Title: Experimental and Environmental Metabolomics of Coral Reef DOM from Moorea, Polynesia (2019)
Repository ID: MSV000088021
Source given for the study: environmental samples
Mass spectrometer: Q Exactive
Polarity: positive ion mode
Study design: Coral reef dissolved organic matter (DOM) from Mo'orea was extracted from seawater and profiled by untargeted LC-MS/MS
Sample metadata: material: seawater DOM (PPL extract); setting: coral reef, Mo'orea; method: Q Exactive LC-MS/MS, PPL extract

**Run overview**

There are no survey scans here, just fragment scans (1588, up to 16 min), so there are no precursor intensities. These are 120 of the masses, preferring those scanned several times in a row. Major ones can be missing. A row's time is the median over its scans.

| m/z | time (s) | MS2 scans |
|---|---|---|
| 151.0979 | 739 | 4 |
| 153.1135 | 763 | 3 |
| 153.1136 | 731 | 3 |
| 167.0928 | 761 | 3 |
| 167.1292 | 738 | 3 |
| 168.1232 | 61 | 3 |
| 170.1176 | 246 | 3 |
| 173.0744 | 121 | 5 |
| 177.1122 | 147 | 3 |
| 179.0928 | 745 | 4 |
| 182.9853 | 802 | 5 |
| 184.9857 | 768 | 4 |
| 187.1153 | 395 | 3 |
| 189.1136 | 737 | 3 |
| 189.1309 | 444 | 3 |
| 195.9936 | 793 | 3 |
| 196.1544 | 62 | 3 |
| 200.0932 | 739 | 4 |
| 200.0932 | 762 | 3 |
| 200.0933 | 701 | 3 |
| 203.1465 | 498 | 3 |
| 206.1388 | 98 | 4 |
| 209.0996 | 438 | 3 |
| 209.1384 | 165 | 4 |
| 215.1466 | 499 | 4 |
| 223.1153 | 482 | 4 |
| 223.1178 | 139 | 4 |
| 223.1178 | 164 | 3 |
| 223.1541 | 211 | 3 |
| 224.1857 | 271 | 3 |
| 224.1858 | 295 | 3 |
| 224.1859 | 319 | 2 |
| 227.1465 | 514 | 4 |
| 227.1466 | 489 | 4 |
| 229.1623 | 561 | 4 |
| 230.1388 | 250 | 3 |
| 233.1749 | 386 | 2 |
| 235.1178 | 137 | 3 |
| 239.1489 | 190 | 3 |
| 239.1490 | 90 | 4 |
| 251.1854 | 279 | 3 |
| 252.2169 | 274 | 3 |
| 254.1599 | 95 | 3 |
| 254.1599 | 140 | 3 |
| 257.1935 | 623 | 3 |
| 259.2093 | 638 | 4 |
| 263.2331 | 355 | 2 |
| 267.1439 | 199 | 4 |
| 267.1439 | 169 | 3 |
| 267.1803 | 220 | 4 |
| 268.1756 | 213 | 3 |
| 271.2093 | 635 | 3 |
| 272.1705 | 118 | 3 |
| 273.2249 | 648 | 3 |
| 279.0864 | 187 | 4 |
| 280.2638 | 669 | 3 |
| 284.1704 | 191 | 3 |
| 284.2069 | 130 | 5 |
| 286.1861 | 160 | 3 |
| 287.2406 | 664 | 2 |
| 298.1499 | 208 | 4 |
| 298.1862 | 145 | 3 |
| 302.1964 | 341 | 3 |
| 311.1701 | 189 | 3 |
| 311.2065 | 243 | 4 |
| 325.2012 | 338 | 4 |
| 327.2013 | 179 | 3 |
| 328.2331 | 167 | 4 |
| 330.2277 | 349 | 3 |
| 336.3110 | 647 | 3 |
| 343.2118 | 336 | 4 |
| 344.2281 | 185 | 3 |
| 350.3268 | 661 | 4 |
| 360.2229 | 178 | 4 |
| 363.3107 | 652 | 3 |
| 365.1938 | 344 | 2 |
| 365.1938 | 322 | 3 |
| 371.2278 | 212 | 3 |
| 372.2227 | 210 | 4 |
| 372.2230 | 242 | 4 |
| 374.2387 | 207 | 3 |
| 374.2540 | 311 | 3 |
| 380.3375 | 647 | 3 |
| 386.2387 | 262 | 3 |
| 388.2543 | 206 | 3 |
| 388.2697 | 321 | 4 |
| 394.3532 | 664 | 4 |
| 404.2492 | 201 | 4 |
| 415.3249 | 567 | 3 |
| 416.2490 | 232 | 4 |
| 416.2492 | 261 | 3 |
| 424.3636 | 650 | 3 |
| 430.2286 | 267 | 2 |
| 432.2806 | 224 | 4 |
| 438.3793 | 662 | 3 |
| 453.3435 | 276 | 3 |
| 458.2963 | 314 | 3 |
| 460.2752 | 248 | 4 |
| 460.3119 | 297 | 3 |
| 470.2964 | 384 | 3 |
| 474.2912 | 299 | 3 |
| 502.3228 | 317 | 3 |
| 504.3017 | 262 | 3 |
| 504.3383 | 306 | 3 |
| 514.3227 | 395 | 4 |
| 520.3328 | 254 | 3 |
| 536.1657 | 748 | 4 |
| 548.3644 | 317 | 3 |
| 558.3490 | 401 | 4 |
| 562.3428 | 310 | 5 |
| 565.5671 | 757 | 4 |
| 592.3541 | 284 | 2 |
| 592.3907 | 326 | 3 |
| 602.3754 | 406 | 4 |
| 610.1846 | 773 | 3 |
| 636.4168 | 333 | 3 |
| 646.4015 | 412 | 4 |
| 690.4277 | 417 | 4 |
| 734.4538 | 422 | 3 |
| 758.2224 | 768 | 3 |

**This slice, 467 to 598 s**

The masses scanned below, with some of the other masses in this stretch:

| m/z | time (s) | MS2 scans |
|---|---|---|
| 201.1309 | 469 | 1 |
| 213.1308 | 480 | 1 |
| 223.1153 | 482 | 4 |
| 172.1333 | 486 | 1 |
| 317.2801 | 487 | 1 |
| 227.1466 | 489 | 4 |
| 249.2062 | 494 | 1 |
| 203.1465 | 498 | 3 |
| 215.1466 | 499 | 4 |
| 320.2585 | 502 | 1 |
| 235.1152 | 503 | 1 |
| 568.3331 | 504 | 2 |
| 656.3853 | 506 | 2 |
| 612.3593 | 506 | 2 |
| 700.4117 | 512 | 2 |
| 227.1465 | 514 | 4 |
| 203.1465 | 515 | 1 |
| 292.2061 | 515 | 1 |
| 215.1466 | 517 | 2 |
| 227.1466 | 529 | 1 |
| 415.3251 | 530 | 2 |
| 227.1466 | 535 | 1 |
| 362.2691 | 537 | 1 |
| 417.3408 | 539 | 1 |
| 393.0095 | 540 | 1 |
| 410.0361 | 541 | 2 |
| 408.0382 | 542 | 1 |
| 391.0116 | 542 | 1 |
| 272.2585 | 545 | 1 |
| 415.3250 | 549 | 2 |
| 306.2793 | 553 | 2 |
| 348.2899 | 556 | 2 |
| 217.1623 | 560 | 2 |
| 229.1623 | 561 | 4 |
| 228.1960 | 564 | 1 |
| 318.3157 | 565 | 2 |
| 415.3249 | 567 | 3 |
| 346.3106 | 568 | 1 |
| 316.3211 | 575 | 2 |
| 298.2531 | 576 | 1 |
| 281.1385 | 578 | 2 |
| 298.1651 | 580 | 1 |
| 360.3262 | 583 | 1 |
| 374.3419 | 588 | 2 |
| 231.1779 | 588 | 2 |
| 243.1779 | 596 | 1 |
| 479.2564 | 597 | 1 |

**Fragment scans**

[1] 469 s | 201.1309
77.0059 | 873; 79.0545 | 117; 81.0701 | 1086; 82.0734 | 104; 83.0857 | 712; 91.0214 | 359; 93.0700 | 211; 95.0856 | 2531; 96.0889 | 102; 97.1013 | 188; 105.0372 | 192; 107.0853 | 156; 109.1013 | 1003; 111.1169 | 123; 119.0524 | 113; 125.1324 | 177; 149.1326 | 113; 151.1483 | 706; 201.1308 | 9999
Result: Composition C11H21OS+; not identified further. Confidence 0.99.
Annotated peaks: 77.0059 = C2H5OS+; 79.0545 = C6H7+; 81.0701 = C6H9+; 83.0857 = C6H11+; 91.0214 = C3H7OS+; 93.0700 = C7H9+; 95.0856 = C7H11+; 97.1013 = C7H13+; 105.0372 = C4H9OS+ (loss of C7H12); 107.0853 = C8H11+; 109.1013 = C8H13+ (loss of C3H8OS); 111.1169 = C8H15+ (loss of C3H6OS); 119.0524 = C5H11OS+ (loss of C6H10); 125.1324 = C9H17+ (loss of C2H4OS); 149.1326 = C11H17+; 151.1483 = C11H19+ (loss of H2OS); 201.1308 = C11H21OS+ (precursor)

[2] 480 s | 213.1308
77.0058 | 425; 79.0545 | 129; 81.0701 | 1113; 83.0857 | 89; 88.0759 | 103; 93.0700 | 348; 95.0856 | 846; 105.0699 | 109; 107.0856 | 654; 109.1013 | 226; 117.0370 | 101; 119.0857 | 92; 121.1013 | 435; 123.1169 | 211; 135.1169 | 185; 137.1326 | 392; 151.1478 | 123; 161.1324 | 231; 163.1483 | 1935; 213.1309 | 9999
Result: Composition C12H21OS+; not identified further. Confidence 0.99.
Annotated peaks: 77.0058 = C2H5OS+; 79.0545 = C6H7+; 81.0701 = C6H9+; 83.0857 = C6H11+; 93.0700 = C7H9+; 95.0856 = C7H11+; 105.0699 = C8H9+; 107.0856 = C8H11+; 109.1013 = C8H13+; 117.0370 = C5H9OS+ (loss of C7H12); 119.0857 = C9H11+; 121.1013 = C9H13+ (loss of C3H8OS); 123.1169 = C9H15+ (loss of C3H6OS); 135.1169 = C10H15+ (loss of C2H6OS); 137.1326 = C10H17+ (loss of C2H4OS); 151.1478 = C11H19+ (loss of CH2OS); 161.1324 = C12H17+; 163.1483 = C12H19+ (loss of H2OS); 213.1309 = C12H21OS+ (precursor)

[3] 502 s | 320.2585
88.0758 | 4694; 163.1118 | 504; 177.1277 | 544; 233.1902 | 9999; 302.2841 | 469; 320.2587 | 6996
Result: Likely formula C20H33NO2 ([M+H]+, ion C20H34NO2+). Confidence 0.99.
Annotated peaks: 88.0758 = C4H10NO+; 163.1118 = C11H15O+; 177.1277 = C12H17O+; 233.1902 = C16H25O+ (loss of C4H9NO); 320.2587 = C20H34NO2+ (precursor)
Structure candidates for C20H33NO2 [M+H]+, most likely first: Cc1cc(C(C)(C)CC(C)(C)C)cc(CN2CCOCC2)c1O: 0.13; other: 0.87

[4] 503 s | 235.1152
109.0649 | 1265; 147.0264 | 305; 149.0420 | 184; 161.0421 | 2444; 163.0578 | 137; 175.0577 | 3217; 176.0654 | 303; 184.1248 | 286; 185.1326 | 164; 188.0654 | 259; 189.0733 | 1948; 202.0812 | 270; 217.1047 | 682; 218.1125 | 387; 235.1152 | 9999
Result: Composition C14H19OS+; not identified further. Confidence 0.99.
Annotated peaks: 109.0649 = C7H9O+; 147.0264 = C9H7S+ (loss of C5H12O); 149.0420 = C9H9S+ (loss of C5H10O); 161.0421 = C10H9S+ (loss of C4H10O); 163.0578 = C10H11S+ (loss of C4H8O); 175.0577 = C11H11S+ (loss of C3H8O); 185.1326 = C14H17+ (loss of H2OS); 189.0733 = C12H13S+ (loss of C2H6O); 217.1047 = C14H17S+ (loss of H2O); 218.1125 = C14H18S+•; 235.1152 = C14H19OS+ (precursor)

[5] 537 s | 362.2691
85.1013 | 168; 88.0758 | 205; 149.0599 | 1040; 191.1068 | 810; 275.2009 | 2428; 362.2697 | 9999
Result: Composition C22H36NO3+; not identified further. Confidence 0.99.
Annotated peaks: 85.1013 = C6H13+; 88.0758 = C4H10NO+; 149.0599 = C9H9O2+; 191.1068 = C12H15O2+; 275.2009 = C18H27O2+ (loss of C4H9NO); 362.2697 = C22H36NO3+ (precursor)

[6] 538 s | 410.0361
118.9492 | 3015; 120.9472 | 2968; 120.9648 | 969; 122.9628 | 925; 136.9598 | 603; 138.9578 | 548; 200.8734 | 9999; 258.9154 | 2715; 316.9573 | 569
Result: Reads as inorganic or metal-containing ion. Confidence 0.80.

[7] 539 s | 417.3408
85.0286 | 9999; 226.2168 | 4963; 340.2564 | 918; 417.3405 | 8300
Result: Tentatively the lipid CAR 16:0;O (C23H45NO5, [M+H]+). The selected precursor is its M+1 isotope peak. Confidence 0.62.

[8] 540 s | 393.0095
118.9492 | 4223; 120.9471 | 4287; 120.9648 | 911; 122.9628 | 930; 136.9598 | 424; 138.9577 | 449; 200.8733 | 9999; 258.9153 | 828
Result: Reads as inorganic or metal-containing ion. Confidence 0.65.

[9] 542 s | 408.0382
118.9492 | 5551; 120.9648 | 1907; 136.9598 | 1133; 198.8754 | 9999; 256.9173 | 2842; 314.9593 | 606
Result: Reads as inorganic or metal-containing ion. Confidence 0.65.

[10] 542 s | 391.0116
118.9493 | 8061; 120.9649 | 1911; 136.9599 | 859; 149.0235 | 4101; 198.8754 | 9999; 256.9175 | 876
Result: Reads as inorganic or metal-containing ion. Confidence 0.65.

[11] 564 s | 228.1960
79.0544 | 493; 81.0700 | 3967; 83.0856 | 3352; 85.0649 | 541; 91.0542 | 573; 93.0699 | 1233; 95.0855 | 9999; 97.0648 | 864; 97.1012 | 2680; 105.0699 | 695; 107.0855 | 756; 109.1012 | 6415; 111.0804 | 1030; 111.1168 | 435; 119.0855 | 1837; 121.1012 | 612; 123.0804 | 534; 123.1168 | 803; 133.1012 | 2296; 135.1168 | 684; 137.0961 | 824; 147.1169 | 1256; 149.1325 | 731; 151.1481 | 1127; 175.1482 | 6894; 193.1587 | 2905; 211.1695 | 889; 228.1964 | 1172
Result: Composition C13H26NO2+; not identified further. Confidence 1.00.
Annotated peaks: 79.0544 = C6H7+; 81.0700 = C6H9+; 83.0856 = C6H11+; 85.0649 = C5H9O+; 91.0542 = C7H7+; 93.0699 = C7H9+; 95.0855 = C7H11+; 97.0648 = C6H9O+; 97.1012 = C7H13+; 105.0699 = C8H9+; 107.0855 = C8H11+; 109.1012 = C8H13+; 111.0804 = C7H11O+; 111.1168 = C8H15+; 119.0855 = C9H11+; 121.1012 = C9H13+; 123.0804 = C8H11O+; 123.1168 = C9H15+; 135.1168 = C10H15+; 147.1169 = C11H15+; 149.1325 = C11H17+; 151.1481 = C11H19+ (loss of C2H7NO2); 175.1482 = C13H19+ (loss of 2 H2O + NH3); 193.1587 = C13H21O+ (loss of H2O + NH3); 211.1695 = C13H23O2+ (loss of NH3); 228.1964 = C13H26NO2+ (precursor)

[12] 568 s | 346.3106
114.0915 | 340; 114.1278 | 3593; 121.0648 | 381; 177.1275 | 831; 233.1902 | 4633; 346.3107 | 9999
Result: Likely formula C23H39NO ([M+H]+, ion C23H40NO+). Confidence 0.74.
Annotated peaks: 114.0915 = C6H12NO+; 114.1278 = C7H16N+; 121.0648 = C8H9O+; 177.1275 = C12H17O+; 233.1902 = C16H25O+; 346.3107 = C23H40NO+ (precursor)

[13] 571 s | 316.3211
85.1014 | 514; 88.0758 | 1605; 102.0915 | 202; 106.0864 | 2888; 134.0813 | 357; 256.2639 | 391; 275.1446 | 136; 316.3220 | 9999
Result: Composition C19H42NO2+; not identified further. Confidence 1.00.
Annotated peaks: 85.1014 = C6H13+; 256.2639 = C16H34NO+ (loss of C3H8O); 316.3220 = C19H42NO2+ (precursor)

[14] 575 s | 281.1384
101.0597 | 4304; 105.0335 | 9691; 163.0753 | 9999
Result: Likely formula C15H20O5 ([M+H]+, ion C15H21O5+). Confidence 0.98.
Annotated peaks: 101.0597 = C5H9O2+; 105.0335 = C7H5O+; 163.0753 = C10H11O2+

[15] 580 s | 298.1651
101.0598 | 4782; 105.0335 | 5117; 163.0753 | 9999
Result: Elutes with scan 14, and together they fit one molecule, C15H20O5, as [M+H]+ there and [M+NH4]+ here. So this ion is probably C15H24NO5+.
Annotated peaks: 101.0598 = C5H9O2+; 105.0335 = C7H5O+; 163.0753 = C10H11O2+

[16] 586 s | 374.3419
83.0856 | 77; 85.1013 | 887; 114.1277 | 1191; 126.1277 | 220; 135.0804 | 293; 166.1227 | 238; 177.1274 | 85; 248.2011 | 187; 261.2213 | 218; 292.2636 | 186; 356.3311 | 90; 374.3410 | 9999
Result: Likely formula C25H43NO ([M+H]+, ion C25H44NO+). Confidence 0.94.
Annotated peaks: 83.0856 = C6H11+; 85.1013 = C6H13+; 114.1277 = C7H16N+; 126.1277 = C8H16N+; 135.0804 = C9H11O+; 166.1227 = C10H16NO+; 177.1274 = C12H17O+; 248.2011 = C16H26NO+; 261.2213 = C18H29O+; 292.2636 = C19H34NO+ (loss of C6H10); 356.3311 = C25H42N+ (loss of H2O); 374.3410 = C25H44NO+ (precursor)

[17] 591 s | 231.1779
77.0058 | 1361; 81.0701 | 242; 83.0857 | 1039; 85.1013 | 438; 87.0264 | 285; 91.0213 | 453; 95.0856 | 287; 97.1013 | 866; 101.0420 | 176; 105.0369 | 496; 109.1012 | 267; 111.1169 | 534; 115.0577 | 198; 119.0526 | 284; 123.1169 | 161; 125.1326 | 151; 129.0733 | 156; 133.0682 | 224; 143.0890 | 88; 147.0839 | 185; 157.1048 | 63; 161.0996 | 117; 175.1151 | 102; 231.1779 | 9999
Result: Likely formula C13H26OS ([M+H]+, ion C13H27OS+). Confidence 0.96.
Annotated peaks: 77.0058 = C2H5OS+; 81.0701 = C6H9+; 83.0857 = C6H11+; 85.1013 = C6H13+; 87.0264 = C4H7S+; 91.0213 = C3H7OS+; 95.0856 = C7H11+; 97.1013 = C7H13+; 101.0420 = C5H9S+; 105.0369 = C4H9OS+; 109.1012 = C8H13+; 111.1169 = C8H15+; 115.0577 = C6H11S+; 119.0526 = C5H11OS+; 123.1169 = C9H15+; 125.1326 = C9H17+; 129.0733 = C7H13S+; 133.0682 = C6H13OS+ (loss of C7H14); 143.0890 = C8H15S+ (loss of C5H12O); 147.0839 = C7H15OS+ (loss of C6H12); 157.1048 = C9H17S+ (loss of C4H10O); 161.0996 = C8H17OS+ (loss of C5H10); 175.1151 = C9H19OS+ (loss of C4H8); 231.1779 = C13H27OS+ (precursor)

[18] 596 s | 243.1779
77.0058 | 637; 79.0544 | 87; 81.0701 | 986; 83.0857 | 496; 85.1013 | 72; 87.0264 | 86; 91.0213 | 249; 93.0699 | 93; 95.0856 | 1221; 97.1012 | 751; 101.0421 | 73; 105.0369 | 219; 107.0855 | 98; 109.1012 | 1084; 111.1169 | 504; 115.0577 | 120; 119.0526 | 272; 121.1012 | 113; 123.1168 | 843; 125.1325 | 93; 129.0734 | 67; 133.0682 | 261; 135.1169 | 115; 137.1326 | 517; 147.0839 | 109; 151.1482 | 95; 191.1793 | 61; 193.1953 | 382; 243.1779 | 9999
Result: Composition C14H27OS+; not identified further. Confidence 0.90.
Annotated peaks: 77.0058 = C2H5OS+; 79.0544 = C6H7+; 81.0701 = C6H9+; 83.0857 = C6H11+; 85.1013 = C6H13+; 87.0264 = C4H7S+; 91.0213 = C3H7OS+; 93.0699 = C7H9+; 95.0856 = C7H11+; 97.1012 = C7H13+; 101.0421 = C5H9S+; 105.0369 = C4H9OS+; 107.0855 = C8H11+; 109.1012 = C8H13+; 111.1169 = C8H15+; 115.0577 = C6H11S+; 119.0526 = C5H11OS+; 121.1012 = C9H13+; 123.1168 = C9H15+; 125.1325 = C9H17+; 129.0734 = C7H13S+; 133.0682 = C6H13OS+; 135.1169 = C10H15+; 137.1326 = C10H17+; 147.0839 = C7H15OS+ (loss of C7H12); 151.1482 = C11H19+ (loss of C3H8OS); 191.1793 = C14H23+; 193.1953 = C14H25+ (loss of H2OS); 243.1779 = C14H27OS+ (precursor)

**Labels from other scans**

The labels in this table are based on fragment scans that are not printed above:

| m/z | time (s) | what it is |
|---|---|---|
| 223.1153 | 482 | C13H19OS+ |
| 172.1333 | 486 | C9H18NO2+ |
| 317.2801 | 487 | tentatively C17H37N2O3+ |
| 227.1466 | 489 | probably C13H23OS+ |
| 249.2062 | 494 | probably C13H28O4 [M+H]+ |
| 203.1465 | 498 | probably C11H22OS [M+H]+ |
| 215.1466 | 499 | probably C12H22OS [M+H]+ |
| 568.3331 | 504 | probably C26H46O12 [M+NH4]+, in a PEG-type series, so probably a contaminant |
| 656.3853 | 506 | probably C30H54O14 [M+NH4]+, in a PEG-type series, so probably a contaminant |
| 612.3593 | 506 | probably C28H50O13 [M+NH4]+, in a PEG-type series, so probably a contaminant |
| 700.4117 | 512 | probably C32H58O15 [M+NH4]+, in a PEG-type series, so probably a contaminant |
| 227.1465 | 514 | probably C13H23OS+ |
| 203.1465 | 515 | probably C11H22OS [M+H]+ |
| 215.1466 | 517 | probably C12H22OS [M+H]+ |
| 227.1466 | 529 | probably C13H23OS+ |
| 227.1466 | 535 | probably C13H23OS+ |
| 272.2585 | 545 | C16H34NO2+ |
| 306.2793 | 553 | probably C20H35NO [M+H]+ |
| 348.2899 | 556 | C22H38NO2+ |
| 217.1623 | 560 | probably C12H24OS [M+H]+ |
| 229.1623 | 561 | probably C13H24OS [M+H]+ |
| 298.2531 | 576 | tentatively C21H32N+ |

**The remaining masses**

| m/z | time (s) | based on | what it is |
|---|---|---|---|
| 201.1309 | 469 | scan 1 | C11H21OS+ |
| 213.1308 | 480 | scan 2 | C12H21OS+ |
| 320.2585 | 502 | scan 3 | probably C20H33NO2 [M+H]+ |
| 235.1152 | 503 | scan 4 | C14H19OS+ |
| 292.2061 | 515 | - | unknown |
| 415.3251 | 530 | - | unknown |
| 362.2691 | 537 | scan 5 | C22H36NO3+ |
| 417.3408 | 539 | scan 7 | perhaps an isotope peak of C23H46NO5+ |
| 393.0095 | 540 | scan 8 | probably an inorganic or metal-containing ion |
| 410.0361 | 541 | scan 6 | probably an inorganic or metal-containing ion |
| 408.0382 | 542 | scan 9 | probably an inorganic or metal-containing ion |
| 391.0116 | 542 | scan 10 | probably an inorganic or metal-containing ion |
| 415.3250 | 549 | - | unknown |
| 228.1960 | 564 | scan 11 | C13H26NO2+ |
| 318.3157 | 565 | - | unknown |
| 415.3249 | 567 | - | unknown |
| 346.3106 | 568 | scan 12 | probably C23H39NO [M+H]+ |
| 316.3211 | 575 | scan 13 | C19H42NO2+ |
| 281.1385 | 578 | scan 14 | probably C15H20O5 [M+H]+ |
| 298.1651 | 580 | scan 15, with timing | probably [M+NH4]+ of the molecule that gives 281.1385 (C15H20O5) |
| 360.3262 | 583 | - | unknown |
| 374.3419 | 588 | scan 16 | probably C25H43NO [M+H]+ |
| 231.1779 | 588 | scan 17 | probably C13H26OS [M+H]+ |
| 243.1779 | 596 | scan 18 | C14H27OS+ |
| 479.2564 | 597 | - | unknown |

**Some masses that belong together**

- At 578 s, 2 masses probably come from one molecule, C15H20O5: 281.1385 [M+H]+ and 298.1651 [M+NH4]+.